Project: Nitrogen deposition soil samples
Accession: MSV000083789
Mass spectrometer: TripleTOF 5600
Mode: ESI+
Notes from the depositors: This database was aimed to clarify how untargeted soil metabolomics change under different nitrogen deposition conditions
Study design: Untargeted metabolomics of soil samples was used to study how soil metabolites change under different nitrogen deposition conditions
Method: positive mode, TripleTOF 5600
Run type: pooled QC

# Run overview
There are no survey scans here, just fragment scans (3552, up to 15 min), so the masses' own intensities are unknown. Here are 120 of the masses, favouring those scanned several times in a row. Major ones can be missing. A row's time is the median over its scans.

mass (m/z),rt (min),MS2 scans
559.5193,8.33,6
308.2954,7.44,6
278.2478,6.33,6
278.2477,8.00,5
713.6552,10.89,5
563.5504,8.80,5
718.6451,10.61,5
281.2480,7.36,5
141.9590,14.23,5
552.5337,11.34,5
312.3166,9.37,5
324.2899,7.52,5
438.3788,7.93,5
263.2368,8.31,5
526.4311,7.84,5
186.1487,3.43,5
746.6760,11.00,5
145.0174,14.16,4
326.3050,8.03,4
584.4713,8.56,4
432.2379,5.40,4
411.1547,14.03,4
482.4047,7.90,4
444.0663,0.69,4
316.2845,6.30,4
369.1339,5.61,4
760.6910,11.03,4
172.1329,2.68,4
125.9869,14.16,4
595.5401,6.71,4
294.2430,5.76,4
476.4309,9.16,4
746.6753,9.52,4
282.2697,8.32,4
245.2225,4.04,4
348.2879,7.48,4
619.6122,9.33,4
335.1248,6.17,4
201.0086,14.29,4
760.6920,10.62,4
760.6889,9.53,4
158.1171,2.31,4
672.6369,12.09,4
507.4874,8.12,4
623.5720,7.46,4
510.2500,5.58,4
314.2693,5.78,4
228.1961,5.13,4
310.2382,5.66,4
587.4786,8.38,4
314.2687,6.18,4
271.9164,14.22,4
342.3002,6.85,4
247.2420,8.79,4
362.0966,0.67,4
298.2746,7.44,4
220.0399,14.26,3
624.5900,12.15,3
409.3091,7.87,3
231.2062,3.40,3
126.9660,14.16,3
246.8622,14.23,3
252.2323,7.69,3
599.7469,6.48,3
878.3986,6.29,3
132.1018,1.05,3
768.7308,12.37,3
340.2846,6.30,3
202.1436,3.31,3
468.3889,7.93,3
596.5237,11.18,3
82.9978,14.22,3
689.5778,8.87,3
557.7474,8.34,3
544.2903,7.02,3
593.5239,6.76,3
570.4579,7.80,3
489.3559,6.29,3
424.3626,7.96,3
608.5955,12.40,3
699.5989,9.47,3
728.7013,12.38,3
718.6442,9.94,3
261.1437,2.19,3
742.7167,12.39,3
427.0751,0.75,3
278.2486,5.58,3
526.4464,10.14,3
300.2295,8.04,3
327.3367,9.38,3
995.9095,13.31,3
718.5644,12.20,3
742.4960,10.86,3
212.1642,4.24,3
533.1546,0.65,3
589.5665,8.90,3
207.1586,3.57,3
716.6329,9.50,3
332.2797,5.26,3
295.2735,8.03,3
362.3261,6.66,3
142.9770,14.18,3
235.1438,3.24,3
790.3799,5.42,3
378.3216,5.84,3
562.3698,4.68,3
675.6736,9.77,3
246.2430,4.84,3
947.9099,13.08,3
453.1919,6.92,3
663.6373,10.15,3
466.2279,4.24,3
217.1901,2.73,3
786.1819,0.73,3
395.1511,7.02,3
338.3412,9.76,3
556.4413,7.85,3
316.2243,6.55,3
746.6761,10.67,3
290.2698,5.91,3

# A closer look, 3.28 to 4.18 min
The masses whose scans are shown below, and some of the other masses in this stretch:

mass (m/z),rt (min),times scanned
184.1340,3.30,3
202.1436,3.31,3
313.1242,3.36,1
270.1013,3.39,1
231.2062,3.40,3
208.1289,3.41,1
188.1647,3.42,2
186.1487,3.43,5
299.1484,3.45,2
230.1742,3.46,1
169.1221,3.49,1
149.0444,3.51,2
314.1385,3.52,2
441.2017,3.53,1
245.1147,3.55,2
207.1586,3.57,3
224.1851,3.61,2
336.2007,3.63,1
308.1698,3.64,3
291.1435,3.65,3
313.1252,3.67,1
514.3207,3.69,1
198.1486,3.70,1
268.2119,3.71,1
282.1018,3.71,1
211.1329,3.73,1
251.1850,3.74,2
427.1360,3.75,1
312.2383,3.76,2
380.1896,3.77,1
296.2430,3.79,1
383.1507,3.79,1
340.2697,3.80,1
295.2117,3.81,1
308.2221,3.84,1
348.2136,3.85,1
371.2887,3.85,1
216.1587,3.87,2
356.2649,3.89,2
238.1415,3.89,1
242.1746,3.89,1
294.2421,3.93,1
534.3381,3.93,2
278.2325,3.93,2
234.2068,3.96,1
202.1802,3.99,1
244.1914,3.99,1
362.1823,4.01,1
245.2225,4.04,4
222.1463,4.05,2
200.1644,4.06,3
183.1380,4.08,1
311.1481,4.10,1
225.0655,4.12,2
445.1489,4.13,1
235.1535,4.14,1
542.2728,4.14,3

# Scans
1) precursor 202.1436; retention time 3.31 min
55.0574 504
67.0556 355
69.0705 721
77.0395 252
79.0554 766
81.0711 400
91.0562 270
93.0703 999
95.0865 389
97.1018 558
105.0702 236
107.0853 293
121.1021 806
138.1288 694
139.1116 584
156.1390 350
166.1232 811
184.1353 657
The ion is C10H20NO3+. Likely class: Fatty Acyls.
Annotated peaks: 67.0556 = C5H7+; 69.0705 = C5H9+; 77.0395 = C6H5+; 79.0554 = C6H7+; 81.0711 = C6H9+; 93.0703 = C7H9+; 95.0865 = C7H11+; 97.1018 = C7H13+; 105.0702 = C8H9+; 107.0853 = C8H11+; 121.1021 = C9H13+; 138.1288 = C9H16N+; 139.1116 = C9H15O+; 156.1390 = C9H18NO+; 166.1232 = C10H16NO+

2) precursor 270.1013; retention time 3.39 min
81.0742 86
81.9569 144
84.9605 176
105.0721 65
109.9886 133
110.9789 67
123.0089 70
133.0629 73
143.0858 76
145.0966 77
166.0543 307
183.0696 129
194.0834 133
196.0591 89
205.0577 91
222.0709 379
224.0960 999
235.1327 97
Neutral losses: CH2O2 to 224.0960.

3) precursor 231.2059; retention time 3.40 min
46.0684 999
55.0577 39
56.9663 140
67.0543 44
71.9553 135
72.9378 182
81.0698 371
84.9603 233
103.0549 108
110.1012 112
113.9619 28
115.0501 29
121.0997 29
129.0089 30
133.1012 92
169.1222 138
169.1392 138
No confident match or formula.

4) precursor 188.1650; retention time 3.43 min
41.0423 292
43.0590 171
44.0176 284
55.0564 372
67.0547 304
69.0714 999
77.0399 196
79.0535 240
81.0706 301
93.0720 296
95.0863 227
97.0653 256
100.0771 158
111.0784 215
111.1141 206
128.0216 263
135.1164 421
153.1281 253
Likely formula C10H21NO2 ([M+H]+, ion C10H22NO2+).
Annotated peaks: 67.0547 = C5H7+; 69.0714 = C5H9+; 77.0399 = C6H5+; 79.0535 = C6H7+; 81.0706 = C6H9+; 95.0863 = C7H11+; 97.0653 = C6H9O+; 100.0771 = C5H10NO+; 135.1164 = C10H15+; 153.1281 = C10H17O+

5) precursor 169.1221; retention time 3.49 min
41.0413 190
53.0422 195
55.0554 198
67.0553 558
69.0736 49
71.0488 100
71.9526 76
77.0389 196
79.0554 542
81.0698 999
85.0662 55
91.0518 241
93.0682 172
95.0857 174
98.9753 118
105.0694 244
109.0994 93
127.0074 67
The ion is C10H17O2+.
Annotated peaks: 55.0554 = C4H7+; 67.0553 = C5H7+; 71.0488 = C4H7O+; 77.0389 = C6H5+; 79.0554 = C6H7+; 81.0698 = C6H9+; 85.0662 = C5H9O+; 95.0857 = C7H11+; 105.0694 = C8H9+

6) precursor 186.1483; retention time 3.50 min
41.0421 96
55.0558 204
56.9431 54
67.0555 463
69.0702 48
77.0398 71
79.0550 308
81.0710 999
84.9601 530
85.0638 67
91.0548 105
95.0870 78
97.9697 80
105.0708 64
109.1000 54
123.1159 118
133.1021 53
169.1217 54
The ion is C10H20NO2+.
Annotated peaks: 55.0558 = C4H7+; 67.0555 = C5H7+; 69.0702 = C5H9+; 77.0398 = C6H5+; 79.0550 = C6H7+; 81.0710 = C6H9+; 85.0638 = C5H9O+; 91.0548 = C7H7+; 95.0870 = C7H11+; 105.0708 = C8H9+; 109.1000 = C8H13+; 123.1159 = C9H15+; 133.1021 = C10H13+; 169.1217 = C10H17O2+

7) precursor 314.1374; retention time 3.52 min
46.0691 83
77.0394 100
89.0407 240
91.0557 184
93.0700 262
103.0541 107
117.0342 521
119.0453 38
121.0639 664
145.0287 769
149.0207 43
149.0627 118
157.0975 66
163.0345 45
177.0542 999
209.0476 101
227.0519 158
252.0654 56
C18H19NO4, seen as [M+H]+. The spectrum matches feruloyltyramine, COc1cc(C=CC(=O)NCCc2ccc(O)cc2)ccc1O (MSI level 2).
Annotated peaks: 77.0394 = C6H5+ phenyl; 91.0557 = C7H7+ benzyl/tropylium; 93.0700 = C7H9+; 103.0541 = C8H7+; 117.0342 = C8H5O+; 121.0639 = C8H9O+; 145.0287 = C9H5O2+; 177.0542 = C10H9O3+ feruloyl acylium

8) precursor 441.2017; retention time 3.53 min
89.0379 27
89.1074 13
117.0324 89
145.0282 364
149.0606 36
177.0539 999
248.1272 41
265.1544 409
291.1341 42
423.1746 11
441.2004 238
[M+H]+ of Diferuloyl putrescine (C24H28N2O6); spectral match. COc1cc(C=CC(=O)NCCCCNC(=O)C=Cc2ccc(O)c(OC)c2)ccc1O.
Annotated peaks: 117.0324 = C8H5O+; 145.0282 = C9H5O2+; 149.0606 = C9H9O2+; 177.0539 = C10H9O3+ feruloyl acylium; 248.1272 = C14H18NO3+; 265.1544 = C14H21N2O3+; 291.1341 = C15H19N2O4+; 441.2004 = precursor

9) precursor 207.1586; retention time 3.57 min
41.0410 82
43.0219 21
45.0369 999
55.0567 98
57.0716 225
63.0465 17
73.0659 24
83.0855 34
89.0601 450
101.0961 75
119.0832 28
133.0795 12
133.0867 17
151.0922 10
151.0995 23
Level 2: Triethylene glycol monobutyl ether | C10H22O4 | [M+H]+ | C(COCCOCCO)OCCCC.
Annotated peaks: 89.0601 = C4H9O2+; 101.0961 = C6H13O+; 133.0867 = C6H13O3+

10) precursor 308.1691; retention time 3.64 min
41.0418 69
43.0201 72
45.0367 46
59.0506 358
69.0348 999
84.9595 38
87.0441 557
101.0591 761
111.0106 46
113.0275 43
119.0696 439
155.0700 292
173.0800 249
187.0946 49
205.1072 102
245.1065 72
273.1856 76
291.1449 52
Likely formula C13H22O7 ([M+NH4]+, ion C13H26NO7+). Likely class: Carboxylic acids and derivatives.
Annotated peaks: 59.0506 = C3H7O+; 69.0348 = C4H5O+; 87.0441 = C4H7O2+; 101.0591 = C5H9O2+; 119.0696 = C5H11O3+; 155.0700 = C8H11O3+; 173.0800 = C8H13O4+; 205.1072 = C9H17O5+; 291.1449 = C13H23O7+
Structure candidates for C13H22O7 [M+NH4]+, most likely first: COC(=O)CC(C)OC(=O)CC(C)OC(=O)CC(C)O: 46%; none of these: 54%

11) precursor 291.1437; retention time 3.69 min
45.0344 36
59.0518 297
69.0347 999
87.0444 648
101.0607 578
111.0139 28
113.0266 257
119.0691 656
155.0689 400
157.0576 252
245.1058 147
Appears at about the same time as scan 10, and together they fit one molecule, C13H22O7, as [M+NH4]+ there and [M+H]+ here. [M+H]+ of C13H22O7; best candidate, uncertain: COC(=O)CC(C)OC(=O)CC(C)OC(=O)CC(C)O. Likely class: Carboxylic acids and derivatives.
Annotated peaks: 69.0347 = C4H5O+; 87.0444 = C4H7O2+; 101.0607 = C5H9O2+; 119.0691 = C5H11O3+; 155.0689 = C8H11O3+
Structure candidates for C13H22O7 [M+H]+, most likely first: COC(=O)CC(C)OC(=O)CC(C)OC(=O)CC(C)O: 52%; 3-[3-(4-hydroxybutanoyloxy)pentanoyloxy]butanoic acid, CCC(CC(=O)OC(C)CC(=O)O)OC(=O)CCCO: 4%; none of these: 44%

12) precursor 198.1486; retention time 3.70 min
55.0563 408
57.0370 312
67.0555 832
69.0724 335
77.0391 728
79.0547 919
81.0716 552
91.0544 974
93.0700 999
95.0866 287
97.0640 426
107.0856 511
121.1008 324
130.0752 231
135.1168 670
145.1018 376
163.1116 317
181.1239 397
The ion is C11H20NO2+.
Annotated peaks: 67.0555 = C5H7+; 77.0391 = C6H5+; 79.0547 = C6H7+; 91.0544 = C7H7+; 93.0700 = C7H9+; 95.0866 = C7H11+; 97.0640 = C6H9O+; 107.0856 = C8H11+; 121.1008 = C9H13+; 135.1168 = C10H15+; 145.1018 = C11H13+; 163.1116 = C11H15O+; 181.1239 = C11H17O2+

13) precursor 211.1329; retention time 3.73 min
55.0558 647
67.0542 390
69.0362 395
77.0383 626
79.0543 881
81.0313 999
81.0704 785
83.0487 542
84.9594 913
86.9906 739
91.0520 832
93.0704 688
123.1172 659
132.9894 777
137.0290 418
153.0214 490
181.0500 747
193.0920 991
The ion is C12H19O3+. Much of the strong signal is not assigned to this ion.

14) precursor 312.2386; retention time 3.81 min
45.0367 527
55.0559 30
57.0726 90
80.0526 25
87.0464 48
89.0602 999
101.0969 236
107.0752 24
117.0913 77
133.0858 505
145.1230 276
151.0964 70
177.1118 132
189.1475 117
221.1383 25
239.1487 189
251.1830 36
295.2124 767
Likely formula C14H30O6 ([M+NH4]+, ion C14H34NO6+). Likely class: Organooxygen compounds.
Annotated peaks: 89.0602 = C4H9O2+; 101.0969 = C6H13O+; 117.0913 = C6H13O2+; 133.0858 = C6H13O3+; 145.1230 = C8H17O2+; 151.0964 = C6H15O4+; 239.1487 = C10H23O6+; 295.2124 = C14H31O6+
Structure candidates for C14H30O6 [M+NH4]+, most likely first: 2-[2-[2-[2-(2-butoxyethoxy)ethoxy]ethoxy]ethoxy]ethanol, CCCCOCCOCCOCCOCCOCCO: 46%; none of these: 54%

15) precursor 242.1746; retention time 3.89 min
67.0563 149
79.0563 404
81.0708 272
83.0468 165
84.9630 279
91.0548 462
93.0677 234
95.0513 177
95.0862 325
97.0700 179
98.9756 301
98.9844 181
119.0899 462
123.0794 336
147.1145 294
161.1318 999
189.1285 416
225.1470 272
The ion is C13H24NO3+.
Annotated peaks: 81.0708 = C6H9+; 91.0548 = C7H7+; 95.0862 = C7H11+; 123.0794 = C8H11O+; 161.1318 = C12H17+; 189.1285 = C13H17O+; 225.1470 = C13H21O3+

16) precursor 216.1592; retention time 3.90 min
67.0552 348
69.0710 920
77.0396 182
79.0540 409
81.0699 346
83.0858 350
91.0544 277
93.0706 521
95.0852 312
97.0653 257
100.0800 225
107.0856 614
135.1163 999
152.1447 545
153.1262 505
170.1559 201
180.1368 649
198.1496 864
Likely formula C11H21NO3 ([M+H]+, ion C11H22NO3+). Likely class: Fatty Acyls.
Annotated peaks: 67.0552 = C5H7+; 69.0710 = C5H9+; 77.0396 = C6H5+; 79.0540 = C6H7+; 81.0699 = C6H9+; 83.0858 = C6H11+; 91.0544 = C7H7+; 93.0706 = C7H9+; 95.0852 = C7H11+; 97.0653 = C6H9O+; 107.0856 = C8H11+; 135.1163 = C10H15+; 152.1447 = C10H18N+; 153.1262 = C10H17O+; 180.1368 = C11H18NO+; 198.1496 = C11H20NO2+
Structure candidates for C11H21NO3 [M+H]+, most likely first: 11-amino-11-oxoundecanoic acid, NC(=O)CCCCCCCCCC(=O)O (in silico): 18%; none of these: 82%

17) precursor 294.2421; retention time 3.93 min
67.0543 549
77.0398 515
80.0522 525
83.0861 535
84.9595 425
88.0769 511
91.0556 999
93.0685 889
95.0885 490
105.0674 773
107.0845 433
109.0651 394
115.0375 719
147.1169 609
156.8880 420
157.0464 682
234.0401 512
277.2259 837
Best ion formula, uncertain: C18H32NO2+.

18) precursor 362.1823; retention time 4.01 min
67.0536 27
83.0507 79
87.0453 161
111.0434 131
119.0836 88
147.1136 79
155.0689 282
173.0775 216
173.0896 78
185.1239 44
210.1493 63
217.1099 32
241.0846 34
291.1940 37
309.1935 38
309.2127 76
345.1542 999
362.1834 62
Likely formula C16H24O8 ([M+NH4]+, ion C16H28NO8+). Likely class: Carboxylic acids and derivatives.
Annotated peaks: 83.0507 = C5H7O+; 87.0453 = C4H7O2+; 111.0434 = C6H7O2+; 155.0689 = C8H11O3+; 210.1493 = C12H20NO2+; 345.1542 = C16H25O8+; 362.1834 = precursor
Structure candidates for C16H24O8 [M+NH4]+, most likely first: 1,4,11,14-tetraoxacycloicosane-5,10,15,20-tetrone, O=C1CCCCC(=O)OCCOC(=O)CCCCC(=O)OCCO1: 32%; 1,6,11,16-tetraoxacycloicosane-2,5,12,15-tetrone, O=C1CCC(=O)OCCCCOC(=O)CCC(=O)OCCCCO1: 3%; none of these: 65%

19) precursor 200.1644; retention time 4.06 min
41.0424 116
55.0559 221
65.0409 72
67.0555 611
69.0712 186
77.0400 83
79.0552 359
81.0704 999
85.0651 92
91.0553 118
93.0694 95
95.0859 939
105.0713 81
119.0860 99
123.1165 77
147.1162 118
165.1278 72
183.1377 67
The ion is C11H22NO2+.
Annotated peaks: 67.0555 = C5H7+; 69.0712 = C5H9+; 77.0400 = C6H5+; 79.0552 = C6H7+; 81.0704 = C6H9+; 85.0651 = C5H9O+; 91.0553 = C7H7+; 93.0694 = C7H9+; 95.0859 = C7H11+; 105.0713 = C8H9+; 119.0860 = C9H11+; 123.1165 = C9H15+; 147.1162 = C11H15+; 165.1278 = C11H17O+; 183.1377 = C11H19O2+

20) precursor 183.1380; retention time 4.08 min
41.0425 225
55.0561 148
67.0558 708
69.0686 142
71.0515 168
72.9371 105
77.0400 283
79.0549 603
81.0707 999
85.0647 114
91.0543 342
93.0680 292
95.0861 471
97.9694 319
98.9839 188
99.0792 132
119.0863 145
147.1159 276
Likely formula C11H18O2 ([M+H]+, ion C11H19O2+).
Annotated peaks: 67.0558 = C5H7+; 69.0686 = C5H9+; 77.0400 = C6H5+; 79.0549 = C6H7+; 81.0707 = C6H9+; 85.0647 = C5H9O+; 91.0543 = C7H7+; 95.0861 = C7H11+; 99.0792 = C6H11O+; 119.0863 = C9H11+; 147.1159 = C11H15+

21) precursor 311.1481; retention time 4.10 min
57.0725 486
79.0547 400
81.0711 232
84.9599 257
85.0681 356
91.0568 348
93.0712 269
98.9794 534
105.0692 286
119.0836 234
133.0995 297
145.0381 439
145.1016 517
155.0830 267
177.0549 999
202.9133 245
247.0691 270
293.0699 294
Best ion formula, uncertain: C16H23O6+. Much of the strong signal is not assigned to this ion.

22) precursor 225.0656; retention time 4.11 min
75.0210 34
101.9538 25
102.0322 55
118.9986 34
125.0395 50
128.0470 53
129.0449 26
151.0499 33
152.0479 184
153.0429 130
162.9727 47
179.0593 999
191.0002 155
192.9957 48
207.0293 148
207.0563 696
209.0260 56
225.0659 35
Best ion formula, uncertain: C13H9N2O2+. Another ion of the same compound would help confirm this.
Annotated peaks: 179.0593 = C12H7N2+; 207.0563 = C13H7N2O+; 225.0659 = precursor

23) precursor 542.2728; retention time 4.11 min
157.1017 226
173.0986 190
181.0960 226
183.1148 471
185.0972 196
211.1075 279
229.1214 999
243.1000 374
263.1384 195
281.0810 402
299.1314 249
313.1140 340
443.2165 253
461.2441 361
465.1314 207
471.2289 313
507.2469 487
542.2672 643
Fragments with one fitting formula: 157.1017 C12H13+.

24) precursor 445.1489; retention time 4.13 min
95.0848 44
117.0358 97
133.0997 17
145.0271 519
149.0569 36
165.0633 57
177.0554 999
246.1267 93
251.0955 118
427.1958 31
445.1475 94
[M+H]+ of C23H24O9; best candidate, uncertain: Diferuloyl glycerol, COc1cc(C=CC(=O)OCC(O)COC(=O)C=Cc2ccc(O)c(OC)c2)ccc1O. Likely class: Cinnamic acids and derivatives.
Annotated peaks: 95.0848 = C7H11+; 145.0271 = C9H5O2+; 177.0554 = C10H9O3+; 445.1475 = precursor
Structure candidates for C23H24O9 [M+H]+, most likely first: Diferuloyl glycerol, COc1cc(C=CC(=O)OCC(O)COC(=O)C=Cc2ccc(O)c(OC)c2)ccc1O: 60%; 1,2-diferuloyl-glycerol, COc1cc(C=CC(=O)OCC(CO)OC(=O)C=Cc2ccc(O)c(OC)c2)ccc1O: 26%; none of these: 14%

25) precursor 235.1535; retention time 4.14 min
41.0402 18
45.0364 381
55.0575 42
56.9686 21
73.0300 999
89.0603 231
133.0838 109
The ion is C11H23O5+. Another ion of the same compound would help confirm this. Much of the strong signal is not assigned to this ion.

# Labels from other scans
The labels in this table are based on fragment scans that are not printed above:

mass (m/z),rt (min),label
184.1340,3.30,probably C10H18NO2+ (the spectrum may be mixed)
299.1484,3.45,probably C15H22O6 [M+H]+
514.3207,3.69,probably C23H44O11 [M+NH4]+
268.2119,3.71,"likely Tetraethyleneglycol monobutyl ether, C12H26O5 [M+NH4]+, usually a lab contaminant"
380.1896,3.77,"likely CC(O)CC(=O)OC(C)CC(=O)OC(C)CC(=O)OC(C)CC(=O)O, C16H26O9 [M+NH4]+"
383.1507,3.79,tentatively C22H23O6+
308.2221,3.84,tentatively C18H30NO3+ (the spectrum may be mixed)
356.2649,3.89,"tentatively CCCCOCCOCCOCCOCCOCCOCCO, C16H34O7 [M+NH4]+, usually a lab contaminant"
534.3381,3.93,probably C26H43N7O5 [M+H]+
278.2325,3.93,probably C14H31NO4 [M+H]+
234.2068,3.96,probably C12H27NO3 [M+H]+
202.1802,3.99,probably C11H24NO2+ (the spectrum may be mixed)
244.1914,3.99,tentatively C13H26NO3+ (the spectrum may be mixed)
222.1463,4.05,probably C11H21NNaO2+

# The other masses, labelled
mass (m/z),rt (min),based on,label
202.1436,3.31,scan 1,C10H20NO3+
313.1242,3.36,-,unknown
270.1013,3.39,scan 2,unknown
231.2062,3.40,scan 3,unknown
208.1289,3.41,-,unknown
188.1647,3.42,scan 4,probably C10H21NO2 [M+H]+
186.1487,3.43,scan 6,C10H20NO2+
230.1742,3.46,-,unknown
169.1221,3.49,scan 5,C10H17O2+
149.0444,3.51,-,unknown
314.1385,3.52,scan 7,"putatively feruloyltyramine, C18H19NO4 [M+H]+"
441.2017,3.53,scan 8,"putatively Diferuloyl putrescine, C24H28N2O6 [M+H]+"
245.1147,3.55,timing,"probably [M+K]+ of the molecule that gives 207.1586 (putatively Triethylene glycol monobutyl ether), usually a lab contaminant"
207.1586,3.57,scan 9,"putatively Triethylene glycol monobutyl ether, C10H22O4 [M+H]+, usually a lab contaminant"
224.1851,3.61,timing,"probably [M+NH4]+ of the molecule that gives 207.1586 (putatively Triethylene glycol monobutyl ether), usually a lab contaminant"
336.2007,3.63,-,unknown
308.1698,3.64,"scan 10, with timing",probably [M+NH4]+ of the molecule that gives 291.1435 (tentatively COC(=O)CC(C)OC(=O)CC(C)OC(=O)CC(C)O)
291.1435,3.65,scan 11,"tentatively COC(=O)CC(C)OC(=O)CC(C)OC(=O)CC(C)O, C13H22O7 [M+H]+"
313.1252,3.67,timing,probably [M+Na]+ of the molecule that gives 291.1435 (tentatively COC(=O)CC(C)OC(=O)CC(C)OC(=O)CC(C)O)
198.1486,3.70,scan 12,C11H20NO2+
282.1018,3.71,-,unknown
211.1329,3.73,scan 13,probably C12H19O3+ (the spectrum may be mixed)
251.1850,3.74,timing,"probably [M+H]+ of the molecule that gives 268.2119 (likely Tetraethyleneglycol monobutyl ether), usually a lab contaminant"
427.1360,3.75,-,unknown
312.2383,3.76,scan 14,probably C14H30O6 [M+NH4]+
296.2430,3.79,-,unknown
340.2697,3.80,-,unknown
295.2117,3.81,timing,probably [M+H]+ of the molecule that gives 312.2383 (C14H30O6)
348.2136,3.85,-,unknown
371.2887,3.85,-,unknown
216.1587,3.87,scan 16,probably C11H21NO3 [M+H]+
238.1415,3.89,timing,probably [M+Na]+ of the molecule that gives 216.1587 (C11H21NO3)
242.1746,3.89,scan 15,C13H24NO3+
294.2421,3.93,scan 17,tentatively C18H32NO2+
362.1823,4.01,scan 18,probably C16H24O8 [M+NH4]+
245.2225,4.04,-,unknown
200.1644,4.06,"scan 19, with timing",probably [M+NH4]+ of the molecule that gives 183.1380 (C11H18O2)
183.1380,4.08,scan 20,probably C11H18O2 [M+H]+
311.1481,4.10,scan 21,tentatively C16H23O6+ (the spectrum may be mixed)
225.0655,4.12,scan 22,tentatively C13H9N2O2+
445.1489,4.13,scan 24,"tentatively Diferuloyl glycerol, C23H24O9 [M+H]+"
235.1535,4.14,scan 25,probably C11H23O5+ (the spectrum may be mixed)
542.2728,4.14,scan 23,unknown

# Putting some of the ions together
- At 3.57 min, 3 masses probably come from one molecule, putatively Triethylene glycol monobutyl ether (C10H22O4), usually a lab contaminant: 207.1586 [M+H]+, 224.1851 [M+NH4]+ and 245.1147 [M+K]+.
- At 3.65 min, 3 masses probably come from one molecule, tentatively COC(=O)CC(C)OC(=O)CC(C)OC(=O)CC(C)O (C13H22O7): 291.1435 [M+H]+, 313.1252 [M+Na]+ and 308.1698 [M+NH4]+.
- At 3.71 min, 2 masses probably come from one molecule, likely Tetraethyleneglycol monobutyl ether (C12H26O5), usually a lab contaminant: 268.2119 [M+NH4]+ and 251.1850 [M+H]+.
- At 3.76 min, 2 masses probably come from one molecule, C14H30O6: 312.2383 [M+NH4]+ and 295.2117 [M+H]+.
- At 3.87 min, 2 masses probably come from one molecule, C11H21NO3: 216.1587 [M+H]+ and 238.1415 [M+Na]+.
- At 4.08 min, 2 masses probably come from one molecule, C11H18O2: 183.1380 [M+H]+ and 200.1644 [M+NH4]+.